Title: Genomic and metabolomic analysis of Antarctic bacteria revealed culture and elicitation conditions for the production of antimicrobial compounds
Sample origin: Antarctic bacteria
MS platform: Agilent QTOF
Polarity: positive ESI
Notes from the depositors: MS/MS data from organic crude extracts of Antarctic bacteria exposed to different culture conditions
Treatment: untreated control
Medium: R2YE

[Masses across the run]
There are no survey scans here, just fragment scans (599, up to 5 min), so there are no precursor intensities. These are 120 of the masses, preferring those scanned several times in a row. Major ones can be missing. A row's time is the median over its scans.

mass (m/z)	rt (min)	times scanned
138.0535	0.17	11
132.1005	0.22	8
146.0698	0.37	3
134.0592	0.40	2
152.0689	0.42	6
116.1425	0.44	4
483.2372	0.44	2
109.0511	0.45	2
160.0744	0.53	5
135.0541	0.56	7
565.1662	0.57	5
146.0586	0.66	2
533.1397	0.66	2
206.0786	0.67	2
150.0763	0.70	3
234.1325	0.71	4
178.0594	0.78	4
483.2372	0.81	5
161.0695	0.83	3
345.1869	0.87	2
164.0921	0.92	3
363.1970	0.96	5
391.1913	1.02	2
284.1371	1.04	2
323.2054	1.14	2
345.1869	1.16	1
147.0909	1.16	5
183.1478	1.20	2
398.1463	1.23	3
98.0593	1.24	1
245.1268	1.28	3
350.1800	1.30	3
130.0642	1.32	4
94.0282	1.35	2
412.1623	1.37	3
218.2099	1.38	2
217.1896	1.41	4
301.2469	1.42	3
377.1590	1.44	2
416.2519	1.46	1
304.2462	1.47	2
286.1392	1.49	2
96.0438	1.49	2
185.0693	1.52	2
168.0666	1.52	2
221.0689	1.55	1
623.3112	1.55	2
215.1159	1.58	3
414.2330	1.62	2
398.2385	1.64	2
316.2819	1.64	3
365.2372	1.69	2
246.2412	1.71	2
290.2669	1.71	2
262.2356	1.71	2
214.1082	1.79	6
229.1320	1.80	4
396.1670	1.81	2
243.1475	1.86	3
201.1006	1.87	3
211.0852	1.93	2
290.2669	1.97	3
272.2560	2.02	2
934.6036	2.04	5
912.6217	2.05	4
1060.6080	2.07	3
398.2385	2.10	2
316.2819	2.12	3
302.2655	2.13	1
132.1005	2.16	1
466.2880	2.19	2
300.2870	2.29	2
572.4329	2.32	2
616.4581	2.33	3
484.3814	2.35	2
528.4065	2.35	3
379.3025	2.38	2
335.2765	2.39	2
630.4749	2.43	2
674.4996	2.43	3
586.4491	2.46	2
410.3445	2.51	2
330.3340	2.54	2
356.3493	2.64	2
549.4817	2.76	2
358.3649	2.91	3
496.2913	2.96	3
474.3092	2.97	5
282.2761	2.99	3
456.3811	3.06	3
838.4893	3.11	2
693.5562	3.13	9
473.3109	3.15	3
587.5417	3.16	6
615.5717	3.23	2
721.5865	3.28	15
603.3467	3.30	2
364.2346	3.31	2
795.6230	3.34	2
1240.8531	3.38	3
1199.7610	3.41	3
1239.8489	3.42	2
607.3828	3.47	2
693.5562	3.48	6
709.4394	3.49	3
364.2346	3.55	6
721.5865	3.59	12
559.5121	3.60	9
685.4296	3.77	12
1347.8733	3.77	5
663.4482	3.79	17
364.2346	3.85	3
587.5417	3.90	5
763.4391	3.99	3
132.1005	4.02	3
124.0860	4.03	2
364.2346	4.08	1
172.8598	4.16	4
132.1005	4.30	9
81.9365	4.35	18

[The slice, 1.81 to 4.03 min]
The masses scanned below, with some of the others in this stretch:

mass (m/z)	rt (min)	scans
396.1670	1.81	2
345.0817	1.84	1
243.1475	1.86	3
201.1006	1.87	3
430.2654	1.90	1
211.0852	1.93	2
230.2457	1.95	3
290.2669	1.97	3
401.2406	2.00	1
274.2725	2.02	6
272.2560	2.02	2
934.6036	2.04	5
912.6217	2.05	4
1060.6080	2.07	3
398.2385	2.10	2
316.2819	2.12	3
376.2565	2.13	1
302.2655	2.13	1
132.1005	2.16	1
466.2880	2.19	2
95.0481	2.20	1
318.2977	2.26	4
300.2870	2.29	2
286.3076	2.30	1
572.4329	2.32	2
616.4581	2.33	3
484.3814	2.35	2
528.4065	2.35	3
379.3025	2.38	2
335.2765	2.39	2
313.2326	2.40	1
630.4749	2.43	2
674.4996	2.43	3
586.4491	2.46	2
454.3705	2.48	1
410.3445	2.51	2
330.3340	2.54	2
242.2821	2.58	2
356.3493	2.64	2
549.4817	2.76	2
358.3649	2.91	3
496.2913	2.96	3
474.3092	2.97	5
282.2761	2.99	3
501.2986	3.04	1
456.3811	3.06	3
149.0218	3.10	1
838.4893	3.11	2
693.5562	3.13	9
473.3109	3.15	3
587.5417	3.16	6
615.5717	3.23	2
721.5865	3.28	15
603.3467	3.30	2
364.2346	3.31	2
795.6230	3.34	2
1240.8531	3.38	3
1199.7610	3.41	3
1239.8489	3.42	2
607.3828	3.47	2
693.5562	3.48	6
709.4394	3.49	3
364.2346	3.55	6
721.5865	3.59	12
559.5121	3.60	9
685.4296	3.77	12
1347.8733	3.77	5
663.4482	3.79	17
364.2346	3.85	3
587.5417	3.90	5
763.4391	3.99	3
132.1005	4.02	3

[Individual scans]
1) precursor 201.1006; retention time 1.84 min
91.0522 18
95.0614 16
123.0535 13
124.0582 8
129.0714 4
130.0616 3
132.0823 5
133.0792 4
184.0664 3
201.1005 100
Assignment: Composition C12H13N2O+; not identified further. A better scan would help confirm this.

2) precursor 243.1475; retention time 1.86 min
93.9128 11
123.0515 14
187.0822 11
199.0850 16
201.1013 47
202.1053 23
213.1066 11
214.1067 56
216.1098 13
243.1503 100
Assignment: Best ion formula, uncertain: C15H19N2O+.

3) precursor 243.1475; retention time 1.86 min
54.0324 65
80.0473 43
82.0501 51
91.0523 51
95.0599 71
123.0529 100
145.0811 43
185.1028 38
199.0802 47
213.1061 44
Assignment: Best ion formula, uncertain: C15H19N2O+. A better scan would help confirm this. Much of the strong signal is not assigned to this ion.

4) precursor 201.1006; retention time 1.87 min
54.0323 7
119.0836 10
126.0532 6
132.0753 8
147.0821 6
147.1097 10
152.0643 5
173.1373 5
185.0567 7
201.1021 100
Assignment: Best ion formula, uncertain: C12H13N2O+. A better scan would help confirm this.

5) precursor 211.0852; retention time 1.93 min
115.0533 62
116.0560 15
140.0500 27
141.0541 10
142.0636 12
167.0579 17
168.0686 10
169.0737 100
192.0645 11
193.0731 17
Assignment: Composition C13H11N2O+; not identified further. A better scan would help confirm this. Much of the strong signal is not assigned to this ion.

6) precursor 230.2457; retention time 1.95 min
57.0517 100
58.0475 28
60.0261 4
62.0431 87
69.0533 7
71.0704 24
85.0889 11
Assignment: Composition C14H32NO+; not identified further. A better scan would help confirm this. Much of the strong signal is not assigned to this ion.

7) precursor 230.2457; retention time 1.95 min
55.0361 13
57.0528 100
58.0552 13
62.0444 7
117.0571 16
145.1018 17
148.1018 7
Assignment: Best ion formula, uncertain: C14H32NO+. A better scan would help confirm this. Much of the strong signal is not assigned to this ion.

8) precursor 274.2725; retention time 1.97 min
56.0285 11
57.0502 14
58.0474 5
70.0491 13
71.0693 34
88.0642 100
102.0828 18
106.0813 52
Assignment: Composition C16H36NO2+; not identified further. A better scan would help confirm this.

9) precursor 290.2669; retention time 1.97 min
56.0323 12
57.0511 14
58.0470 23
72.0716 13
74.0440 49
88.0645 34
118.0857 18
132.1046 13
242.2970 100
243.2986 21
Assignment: Composition C16H36NO3+; not identified further. A better scan would help confirm this. Much of the strong signal is not assigned to this ion.

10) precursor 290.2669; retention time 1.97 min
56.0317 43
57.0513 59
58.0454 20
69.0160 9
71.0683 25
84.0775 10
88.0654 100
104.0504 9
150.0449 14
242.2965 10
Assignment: Composition C16H36NO3+; not identified further. A better scan would help confirm this. Much of the strong signal is not assigned to this ion.

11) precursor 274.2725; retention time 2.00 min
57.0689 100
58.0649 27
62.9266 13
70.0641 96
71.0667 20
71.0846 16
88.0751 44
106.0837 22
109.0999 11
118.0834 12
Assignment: Composition C16H36NO2+; not identified further. Confidence 0.99.
Peak formulas, by exact mass:
57.0689 C4H9+
58.0649 C3H8N+
70.0641 C4H8N+
71.0846 C5H11+
88.0751 C4H10NO+
109.0999 C8H13+
Chance of each structure:
Lauryldiethanolamine, CCCCCCCCCCCCN(CCO)CCO as [M+H]+ 0.32
2-[2-ethyldecyl(2-hydroxyethyl)amino]ethanol, CCCCCCCCC(CC)CN(CCO)CCO as [M+H]+ 0.05
Palmitic acid, CCCCCCCCCCCCCCCC(=O)O as [M+NH4]+ 0.04
none of these 0.59

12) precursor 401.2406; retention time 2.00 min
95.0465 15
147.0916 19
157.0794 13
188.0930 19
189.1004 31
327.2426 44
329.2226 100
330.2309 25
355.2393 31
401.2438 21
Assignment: Precursor loses C2H2O3 to 327.2426. Ranked ion formulas (unconfirmed): C23H33N2O4+ 0.18. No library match.

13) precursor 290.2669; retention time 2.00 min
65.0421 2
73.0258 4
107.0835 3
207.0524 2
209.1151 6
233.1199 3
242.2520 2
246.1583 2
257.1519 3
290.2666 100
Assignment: Composition C16H36NO3+; not identified further. A better scan would help confirm this.

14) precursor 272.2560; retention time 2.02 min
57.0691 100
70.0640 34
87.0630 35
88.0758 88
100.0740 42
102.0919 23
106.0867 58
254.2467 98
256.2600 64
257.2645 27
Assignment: Likely formula C16H33NO2 ([M+H]+, ion C16H34NO2+). A better scan would help confirm this. Confidence 0.81.
Peak formulas, by exact mass:
57.0691 C4H9+
70.0640 C4H8N+
88.0758 C4H10NO+
100.0740 C5H10NO+
102.0919 C5H12NO+
106.0867 C4H12NO2+
254.2467 C16H32NO+
Chance of each structure for C16H33NO2 [M+H]+:
delmopinol, CCCC(CCC)CCCC1COCCN1CCO 0.28
none of these 0.72

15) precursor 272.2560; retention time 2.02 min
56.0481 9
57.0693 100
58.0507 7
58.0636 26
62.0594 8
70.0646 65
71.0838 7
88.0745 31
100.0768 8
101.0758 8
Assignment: Likely formula C16H33NO2 ([M+H]+, ion C16H34NO2+). A better scan would help confirm this. Confidence 0.78.
Peak formulas, by exact mass:
56.0481 C3H6N+
57.0693 C4H9+
58.0636 C3H8N+
62.0594 C2H8NO+
70.0646 C4H8N+
71.0838 C5H11+
88.0745 C4H10NO+
100.0768 C5H10NO+
Chance of each structure for C16H33NO2 [M+H]+:
delmopinol, CCCC(CCC)CCCC1COCCN1CCO 0.27
3-dehydrohexadecasphinganine, CCCCCCCCCCCCCC(=O)C(N)CO 0.08
none of these 0.65

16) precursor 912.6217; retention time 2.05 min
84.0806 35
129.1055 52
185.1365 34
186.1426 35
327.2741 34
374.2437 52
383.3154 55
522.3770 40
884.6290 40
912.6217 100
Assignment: Precursor loses CO to 884.6290. Fragments with one fitting formula: 84.0806 C5H10N+. Possible markers: 84.0806 (lysine or pipecolate immonium). No formula scored well. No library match.

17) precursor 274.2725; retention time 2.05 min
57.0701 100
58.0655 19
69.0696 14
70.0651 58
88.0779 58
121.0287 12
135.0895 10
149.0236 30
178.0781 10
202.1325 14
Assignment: Likely formula C16H35NO2 ([M+H]+, ion C16H36NO2+). A better scan would help confirm this. Confidence 0.88.
Peak formulas, by exact mass:
57.0701 C4H9+
58.0655 C3H8N+
69.0696 C5H9+
70.0651 C4H8N+
Chance of each structure:
Lauryldiethanolamine, CCCCCCCCCCCCN(CCO)CCO as [M+H]+ 0.31
Palmitic acid, CCCCCCCCCCCCCCCC(=O)O as [M+NH4]+ 0.12
Methyl pentadecanoate, CCCCCCCCCCCCCCC(=O)OC as [M+NH4]+ 0.04
none of these 0.53

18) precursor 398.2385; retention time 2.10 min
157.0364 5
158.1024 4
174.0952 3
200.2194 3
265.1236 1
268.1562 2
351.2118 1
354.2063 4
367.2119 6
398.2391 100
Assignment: Composition C21H33N3NaO3+; not identified further. This ion alone may not settle the call.

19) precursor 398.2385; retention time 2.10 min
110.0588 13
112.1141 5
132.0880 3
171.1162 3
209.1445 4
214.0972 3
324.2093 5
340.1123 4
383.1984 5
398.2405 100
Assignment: Likely formula C21H33N3O3 ([M+Na]+, ion C21H33N3NaO3+). This ion alone may not settle the call. Confidence 0.83.
Peak formulas, by exact mass:
171.1162 C13H15+
214.0972 C12H12N3O+
324.2093 C20H26N3O+
398.2405 precursor

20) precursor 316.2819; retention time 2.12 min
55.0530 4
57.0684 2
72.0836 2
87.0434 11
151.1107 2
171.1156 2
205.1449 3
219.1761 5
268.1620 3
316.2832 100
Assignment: Composition C18H38NO3+; not identified further. A better scan would help confirm this. Confidence 0.95.
Peak formulas, by exact mass:
55.0530 C4H7+
57.0684 C4H9+
87.0434 C4H7O2+
151.1107 C10H15O+
316.2832 precursor

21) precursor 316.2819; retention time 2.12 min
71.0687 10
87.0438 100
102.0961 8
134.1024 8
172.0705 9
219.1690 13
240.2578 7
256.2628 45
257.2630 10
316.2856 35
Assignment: Composition C18H38NO3+; not identified further. A better scan would help confirm this. Confidence 0.95.
Peak formulas, by exact mass:
87.0438 C4H7O2+
256.2628 C16H34NO+
316.2856 precursor

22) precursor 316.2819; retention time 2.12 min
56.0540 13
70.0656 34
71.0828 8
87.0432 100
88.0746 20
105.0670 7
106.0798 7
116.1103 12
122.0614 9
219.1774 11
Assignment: Likely formula C18H37NO3 ([M+H]+, ion C18H38NO3+). A better scan would help confirm this. Confidence 0.76.
Peak formulas, by exact mass:
70.0656 C4H8N+
87.0432 C4H7O2+
88.0746 C4H10NO+
Chance of each structure for C18H34O3 [M+NH4]+:
FA 18:1+1O, CCCCCCCCC1OC1CCCCCCCC(=O)O 0.18
none of these 0.82

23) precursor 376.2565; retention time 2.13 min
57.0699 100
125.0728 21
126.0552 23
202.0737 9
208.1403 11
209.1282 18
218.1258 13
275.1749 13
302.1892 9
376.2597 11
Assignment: Elutes with scan 19, and the two masses fit one molecule, C21H33N3O3, as [M+Na]+ there and [M+H]+ here. The ion is then C21H34N3O3+.
Peak formulas, by exact mass:
57.0699 C4H9+
126.0552 C6H8NO2+
209.1282 C11H17N2O2+
275.1749 C16H23N2O2+
376.2597 precursor
Chance of each structure for C21H33N3O3 [M+H]+:
CC(C)(C)C(=O)Nc1cc(NC(=O)C(C)(C)C)cc(NC(=O)C(C)(C)C)c1 0.39
none of these 0.61

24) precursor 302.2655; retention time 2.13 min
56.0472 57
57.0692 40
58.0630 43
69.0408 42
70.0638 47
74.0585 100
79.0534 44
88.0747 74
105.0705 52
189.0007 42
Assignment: Best ion formula, uncertain: C17H36NO3+. A better scan would help confirm this. Confidence 0.62.
Peak formulas, by exact mass:
57.0692 C4H9+
70.0638 C4H8N+
74.0585 C3H8NO+
79.0534 C6H7+
88.0747 C4H10NO+
105.0705 C8H9+

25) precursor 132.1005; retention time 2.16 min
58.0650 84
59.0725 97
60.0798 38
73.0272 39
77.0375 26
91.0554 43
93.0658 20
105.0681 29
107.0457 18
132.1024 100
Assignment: Composition C6H14NO2+; not identified further. A better scan would help confirm this. Confidence 0.98.
Peak formulas, by exact mass:
58.0650 C3H8N+
60.0798 C3H10N+
73.0272 C3H5O2+
132.1024 precursor
Chance of each structure:
(2-hydroxy-3-oxopropyl)-trimethylazanium, C[N+](C)(C)CC(O)C=O as [M]+ 0.17
Beta-alanine betaine, C[N+](C)(C)CCC(=O)[O-] as [M+H]+ 0.13
none of these 0.70

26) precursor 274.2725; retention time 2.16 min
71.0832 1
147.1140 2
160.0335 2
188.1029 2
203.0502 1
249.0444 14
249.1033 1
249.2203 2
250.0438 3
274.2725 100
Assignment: Composition C16H36NO2+; not identified further. A better scan would help confirm this.

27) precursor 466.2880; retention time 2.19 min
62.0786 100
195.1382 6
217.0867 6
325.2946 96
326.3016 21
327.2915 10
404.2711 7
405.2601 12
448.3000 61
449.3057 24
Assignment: Best ion formula, uncertain: C22H45NO7P+. A better scan would help confirm this.

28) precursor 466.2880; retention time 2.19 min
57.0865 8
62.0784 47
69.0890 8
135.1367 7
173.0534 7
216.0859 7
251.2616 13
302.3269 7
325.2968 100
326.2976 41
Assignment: Likely the lipid LPE 17:1 (C22H44NO7P, [M+H]+). A better scan would help confirm this. Confidence 0.86.

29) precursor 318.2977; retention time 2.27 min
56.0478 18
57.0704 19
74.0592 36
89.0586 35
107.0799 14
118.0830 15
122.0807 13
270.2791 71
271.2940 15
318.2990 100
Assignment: Best ion formula, uncertain: C18H40NO3+. Confidence 0.66.
Peak formulas, by exact mass:
56.0478 C3H6N+
57.0704 C4H9+
74.0592 C3H8NO+
122.0807 C4H12NO3+
270.2791 C17H36NO+
318.2990 precursor

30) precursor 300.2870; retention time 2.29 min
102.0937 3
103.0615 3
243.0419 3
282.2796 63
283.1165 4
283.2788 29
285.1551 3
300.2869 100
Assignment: Likely formula C18H37NO2 ([M+H]+, ion C18H38NO2+). Confidence 0.80.
Peak formulas, by exact mass:
282.2796 C18H36NO+
300.2869 precursor

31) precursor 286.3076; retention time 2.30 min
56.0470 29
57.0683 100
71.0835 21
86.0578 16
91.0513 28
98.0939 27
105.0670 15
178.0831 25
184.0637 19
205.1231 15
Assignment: Best ion formula, uncertain: C18H40NO+. A better scan would help confirm this. Much of the strong signal is not assigned to this ion.

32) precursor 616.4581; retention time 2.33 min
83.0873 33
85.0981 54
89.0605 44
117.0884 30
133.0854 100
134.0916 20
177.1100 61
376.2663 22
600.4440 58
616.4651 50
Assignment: Likely formula C30H62O11 ([M+NH4]+, ion C30H66NO11+). Confidence 0.77. Class: Organooxygen compounds.
Peak formulas, by exact mass:
89.0605 C4H9O2+
133.0854 C6H13O3+
177.1100 C8H17O4+
616.4651 precursor
Chance of each structure for C30H62O11 [M+NH4]+:
CCCCCCCCCCOCCOCCOCCOCCOCCOCCOCCOCCOCCOCCO 0.43
CCCCCCCCCCCCOOCCOCCOCCOCCOCCOCCOCCOCCOCCO 0.04
CCCCCCCCCCC(O)COCCOCCOCCOCCOCCOCCOCCOCCOCCO 0.04
none of these 0.49

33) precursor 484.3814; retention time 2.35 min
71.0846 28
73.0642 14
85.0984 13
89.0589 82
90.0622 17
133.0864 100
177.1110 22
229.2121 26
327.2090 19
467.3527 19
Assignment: [M+NH4]+ of C24H50O8; a weak lead is CCCCCCCCCCOCCOCCOCCOCCOCCOCCOCCO or something close to it. Confidence 0.64. Class: Organooxygen compounds.
Peak formulas, by exact mass:
71.0846 C5H11+
73.0642 C4H9O+
89.0589 C4H9O2+
133.0864 C6H13O3+
177.1110 C8H17O4+
467.3527 C24H51O8+

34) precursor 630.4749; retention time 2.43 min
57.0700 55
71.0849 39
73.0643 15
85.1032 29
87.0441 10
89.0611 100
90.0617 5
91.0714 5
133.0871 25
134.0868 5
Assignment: Composition C31H68NO11+; not identified further. Confidence 1.00. Class: Organooxygen compounds.
Peak formulas, by exact mass:
57.0700 C4H9+
71.0849 C5H11+
73.0643 C4H9O+
87.0441 C4H7O2+
133.0871 C6H13O3+

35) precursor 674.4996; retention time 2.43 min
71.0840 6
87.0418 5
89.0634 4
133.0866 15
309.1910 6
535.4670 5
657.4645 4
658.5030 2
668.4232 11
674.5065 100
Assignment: Composition C33H72NO12+; not identified further. A better scan would help confirm this.

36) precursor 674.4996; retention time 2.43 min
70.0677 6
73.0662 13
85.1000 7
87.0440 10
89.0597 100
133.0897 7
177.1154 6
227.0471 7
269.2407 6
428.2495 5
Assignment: [M+NH4]+ of C33H68O12; a weak lead is CCCCCCCCCCCOCCOCCOCCOCCOCCOCCOCCOCCOCCOCCOCCO or something close to it. Confidence 0.61. Class: Organooxygen compounds.
Peak formulas, by exact mass:
73.0662 C4H9O+
85.1000 C6H13+
87.0440 C4H7O2+
89.0597 C4H9O2+

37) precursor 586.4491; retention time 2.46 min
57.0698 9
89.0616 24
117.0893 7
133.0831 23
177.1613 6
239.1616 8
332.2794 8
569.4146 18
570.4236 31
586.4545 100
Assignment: Composition C29H64NO10+; not identified further. A better scan would help confirm this.

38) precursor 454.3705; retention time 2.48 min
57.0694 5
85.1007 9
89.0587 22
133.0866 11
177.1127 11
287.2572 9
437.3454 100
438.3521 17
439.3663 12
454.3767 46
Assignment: Likely formula C23H48O7 ([M+NH4]+, ion C23H52NO7+). Confidence 0.94. Class: Organooxygen compounds.
Peak formulas, by exact mass:
57.0694 C4H9+
85.1007 C6H13+
89.0587 C4H9O2+
133.0866 C6H13O3+
177.1127 C8H17O4+
437.3454 C23H49O7+
454.3767 precursor
Chance of each structure for C23H48O7 [M+NH4]+:
CCCCCCCCCCCOCCOCCOCCOCCOCCOCCO 0.50
none of these 0.50

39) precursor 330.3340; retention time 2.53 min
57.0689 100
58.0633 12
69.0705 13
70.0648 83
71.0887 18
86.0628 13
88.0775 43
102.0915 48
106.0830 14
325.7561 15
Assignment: [M+H]+ of C20H43NO2; a weak lead is 2-[hexadecyl(2-hydroxyethyl)amino]ethanol, CCCCCCCCCCCCCCCCN(CCO)CCO or something close to it. Confidence 0.52.
Peak formulas, by exact mass:
57.0689 C4H9+
58.0633 C3H8N+
69.0705 C5H9+
70.0648 C4H8N+
102.0915 C5H12NO+

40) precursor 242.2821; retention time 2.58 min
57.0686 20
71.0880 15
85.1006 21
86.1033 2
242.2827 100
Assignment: Composition C16H36N+; not identified further. Confidence 1.00. Class: Organonitrogen compounds.
Peak formulas, by exact mass:
57.0686 C4H9+
85.1006 C6H13+
242.2827 precursor

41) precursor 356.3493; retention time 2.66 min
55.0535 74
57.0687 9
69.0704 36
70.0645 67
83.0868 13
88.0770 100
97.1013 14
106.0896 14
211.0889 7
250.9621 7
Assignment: [M+H]+ of C22H45NO2; a weak lead is n-oleyldiethanolamine, CCCCCCCCC=CCCCCCCCCN(CCO)CCO or something close to it. Confidence 0.70.
Peak formulas, by exact mass:
55.0535 C4H7+
57.0687 C4H9+
69.0704 C5H9+
70.0645 C4H8N+
83.0868 C6H11+
88.0770 C4H10NO+
97.1013 C7H13+

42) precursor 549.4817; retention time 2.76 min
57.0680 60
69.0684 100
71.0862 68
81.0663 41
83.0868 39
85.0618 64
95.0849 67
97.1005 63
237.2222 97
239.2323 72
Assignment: Fragments with one fitting formula: 97.1005 C7H13+, 83.0868 C6H11+, 71.0862 C5H11+, 69.0684 C5H9+. No formula scored well. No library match.

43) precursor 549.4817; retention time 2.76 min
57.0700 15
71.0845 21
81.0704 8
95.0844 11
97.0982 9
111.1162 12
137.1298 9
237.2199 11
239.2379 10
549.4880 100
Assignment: Fragments with one fitting formula: 111.1162 C8H15+, 81.0704 C6H9+, 71.0845 C5H11+, 57.0700 C4H9+. No formula scored well. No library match.

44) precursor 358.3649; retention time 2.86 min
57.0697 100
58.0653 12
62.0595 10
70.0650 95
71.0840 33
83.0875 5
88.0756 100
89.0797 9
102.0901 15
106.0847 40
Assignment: Composition C22H48NO2+; not identified further. Confidence 1.00.
Peak formulas, by exact mass:
57.0697 C4H9+
71.0840 C5H11+

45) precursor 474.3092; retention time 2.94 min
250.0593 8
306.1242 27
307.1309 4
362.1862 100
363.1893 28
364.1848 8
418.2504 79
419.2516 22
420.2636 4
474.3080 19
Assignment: Best ion formula, uncertain: C28H45NO3P+. Confidence 0.53.
Peak formulas, by exact mass:
306.1242 C16H21NO3P+
362.1862 C20H29NO3P+
418.2504 C24H37NO3P+
420.2636 C24H39NO3P+
474.3080 precursor
Chance of each structure for C28H44NO3P [M+H]+:
CC(C)(C)c1ccc(OP(N)(=O)Oc2ccc(C(C)(C)C)cc2C(C)(C)C)c(C(C)(C)C)c1 (in silico) 0.13
none of these 0.87

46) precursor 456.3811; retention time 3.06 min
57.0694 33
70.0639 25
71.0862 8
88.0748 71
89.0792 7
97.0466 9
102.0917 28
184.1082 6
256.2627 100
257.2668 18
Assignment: Fragments with one fitting formula: 88.0748 C4H10NO+, 71.0862 C5H11+, 70.0639 C4H8N+, 57.0694 C4H9+. Possible markers: 70.0639 (proline immonium). No formula scored well. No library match.

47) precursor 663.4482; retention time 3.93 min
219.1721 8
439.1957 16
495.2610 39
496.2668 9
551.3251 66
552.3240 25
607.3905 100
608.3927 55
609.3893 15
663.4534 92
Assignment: Tentative: Tris(2,4-di-tert-butylphenyl)phosphate (C42H63O4P, [M+H]+), CC(C)(C)c1ccc(OP(=O)(Oc2ccc(C(C)(C)C)cc2C(C)(C)C)Oc2ccc(C(C)(C)C)cc2C(C)(C)C)c(C(C)(C)C)c1, or a close isomer.
Peak formulas, by exact mass:
551.3251 C34H48O4P+
607.3905 C38H56O4P+
663.4534 precursor

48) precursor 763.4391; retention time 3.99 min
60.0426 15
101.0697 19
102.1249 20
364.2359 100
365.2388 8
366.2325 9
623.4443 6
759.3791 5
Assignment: Fragments with one fitting formula: 101.0697 C4H9N2O+, 60.0426 C2H6NO+. No formula scored well. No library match.

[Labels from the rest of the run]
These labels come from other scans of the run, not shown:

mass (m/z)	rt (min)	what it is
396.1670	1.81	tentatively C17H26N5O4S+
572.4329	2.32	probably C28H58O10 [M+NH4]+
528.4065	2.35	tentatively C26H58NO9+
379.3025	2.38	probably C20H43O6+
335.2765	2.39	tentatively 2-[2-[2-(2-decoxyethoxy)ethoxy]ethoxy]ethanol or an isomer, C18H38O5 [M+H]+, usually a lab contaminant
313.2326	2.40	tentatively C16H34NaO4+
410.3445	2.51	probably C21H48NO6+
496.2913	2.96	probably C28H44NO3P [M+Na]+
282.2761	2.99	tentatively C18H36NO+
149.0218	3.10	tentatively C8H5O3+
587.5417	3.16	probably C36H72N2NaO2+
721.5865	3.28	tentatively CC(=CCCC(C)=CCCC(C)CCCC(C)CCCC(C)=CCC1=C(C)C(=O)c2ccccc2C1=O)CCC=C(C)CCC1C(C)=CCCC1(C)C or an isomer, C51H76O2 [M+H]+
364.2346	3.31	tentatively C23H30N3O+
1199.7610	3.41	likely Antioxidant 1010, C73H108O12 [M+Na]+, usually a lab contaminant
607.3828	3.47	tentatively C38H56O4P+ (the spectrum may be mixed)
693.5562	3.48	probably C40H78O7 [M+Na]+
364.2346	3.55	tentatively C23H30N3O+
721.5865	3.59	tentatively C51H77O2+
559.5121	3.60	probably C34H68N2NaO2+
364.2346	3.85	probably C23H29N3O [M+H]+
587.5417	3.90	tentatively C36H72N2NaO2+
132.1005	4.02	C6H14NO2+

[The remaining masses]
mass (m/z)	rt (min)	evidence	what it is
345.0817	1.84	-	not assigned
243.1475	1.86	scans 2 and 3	tentatively C15H19N2O+
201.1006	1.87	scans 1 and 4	probably C12H13N2O+
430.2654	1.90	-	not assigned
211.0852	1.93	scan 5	probably C13H11N2O+ (the spectrum may be mixed)
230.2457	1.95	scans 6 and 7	probably C14H32NO+ (the spectrum may be mixed)
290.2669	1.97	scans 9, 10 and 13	probably C16H36NO3+ (the spectrum may be mixed)
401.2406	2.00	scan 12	not assigned
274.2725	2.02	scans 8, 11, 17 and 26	probably C16H35NO2 [M+H]+
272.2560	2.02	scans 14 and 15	probably C16H33NO2 [M+H]+
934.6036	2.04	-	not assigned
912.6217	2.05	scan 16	not assigned
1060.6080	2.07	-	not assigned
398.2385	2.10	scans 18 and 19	probably C21H33N3O3 [M+Na]+
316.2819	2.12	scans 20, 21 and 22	probably C18H37NO3 [M+H]+
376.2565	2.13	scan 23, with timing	probably [M+H]+ of the molecule that gives 398.2385 (C21H33N3O3)
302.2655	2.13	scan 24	tentatively C17H36NO3+
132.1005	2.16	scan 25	probably C6H14NO2+
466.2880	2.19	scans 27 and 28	likely LPE 17:1, C22H44NO7P [M+H]+
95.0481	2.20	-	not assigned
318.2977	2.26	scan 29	tentatively C18H40NO3+
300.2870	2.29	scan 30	probably C18H37NO2 [M+H]+
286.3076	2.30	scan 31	tentatively C18H40NO+ (the spectrum may be mixed)
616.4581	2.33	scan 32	probably C30H62O11 [M+NH4]+
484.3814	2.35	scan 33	tentatively CCCCCCCCCCOCCOCCOCCOCCOCCOCCOCCO or an isomer, C24H50O8 [M+NH4]+, usually a lab contaminant
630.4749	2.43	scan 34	C31H68NO11+
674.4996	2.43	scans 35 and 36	tentatively CCCCCCCCCCCOCCOCCOCCOCCOCCOCCOCCOCCOCCOCCOCCO or an isomer, C33H68O12 [M+NH4]+, usually a lab contaminant
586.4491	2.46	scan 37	probably C29H64NO10+
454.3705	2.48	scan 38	probably C23H48O7 [M+NH4]+
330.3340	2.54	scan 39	tentatively 2-[hexadecyl(2-hydroxyethyl)amino]ethanol or an isomer, C20H43NO2 [M+H]+, usually a lab contaminant
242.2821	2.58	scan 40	C16H36N+
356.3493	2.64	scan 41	tentatively n-oleyldiethanolamine or an isomer, C22H45NO2 [M+H]+, usually a lab contaminant
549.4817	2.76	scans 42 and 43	not assigned
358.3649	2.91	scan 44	C22H48NO2+
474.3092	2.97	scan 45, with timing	probably [M+H]+ of the molecule that gives 496.2913 (C28H44NO3P)
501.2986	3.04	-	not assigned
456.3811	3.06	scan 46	not assigned
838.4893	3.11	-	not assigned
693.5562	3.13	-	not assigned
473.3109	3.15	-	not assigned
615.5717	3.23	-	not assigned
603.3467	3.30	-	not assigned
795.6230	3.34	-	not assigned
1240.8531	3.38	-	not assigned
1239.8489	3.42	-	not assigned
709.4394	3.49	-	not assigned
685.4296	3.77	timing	probably [M+Na]+ of the molecule that gives 663.4482 (tentatively Tris(2,4-di-tert-butylphenyl)phosphate or an isomer), usually a lab contaminant
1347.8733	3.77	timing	probably [2M+Na]+ of the molecule that gives 663.4482 (tentatively Tris(2,4-di-tert-butylphenyl)phosphate or an isomer), usually a lab contaminant
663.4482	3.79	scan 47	tentatively Tris(2,4-di-tert-butylphenyl)phosphate or an isomer, C42H63O4P [M+H]+, usually a lab contaminant
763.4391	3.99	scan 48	not assigned

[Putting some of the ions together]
- At 2.10 min, 2 masses probably come from one molecule, C21H33N3O3: 398.2385 [M+Na]+ and 376.2565 [M+H]+.
- At 2.96 min, 2 masses probably come from one molecule, C28H44NO3P: 496.2913 [M+Na]+ and 474.3092 [M+H]+.
- At 3.79 min, 3 masses probably come from one molecule, tentatively Tris(2,4-di-tert-butylphenyl)phosphate or an isomer (C42H63O4P), usually a lab contaminant: 663.4482 [M+H]+, 685.4296 [M+Na]+ and 1347.8733 [2M+Na]+.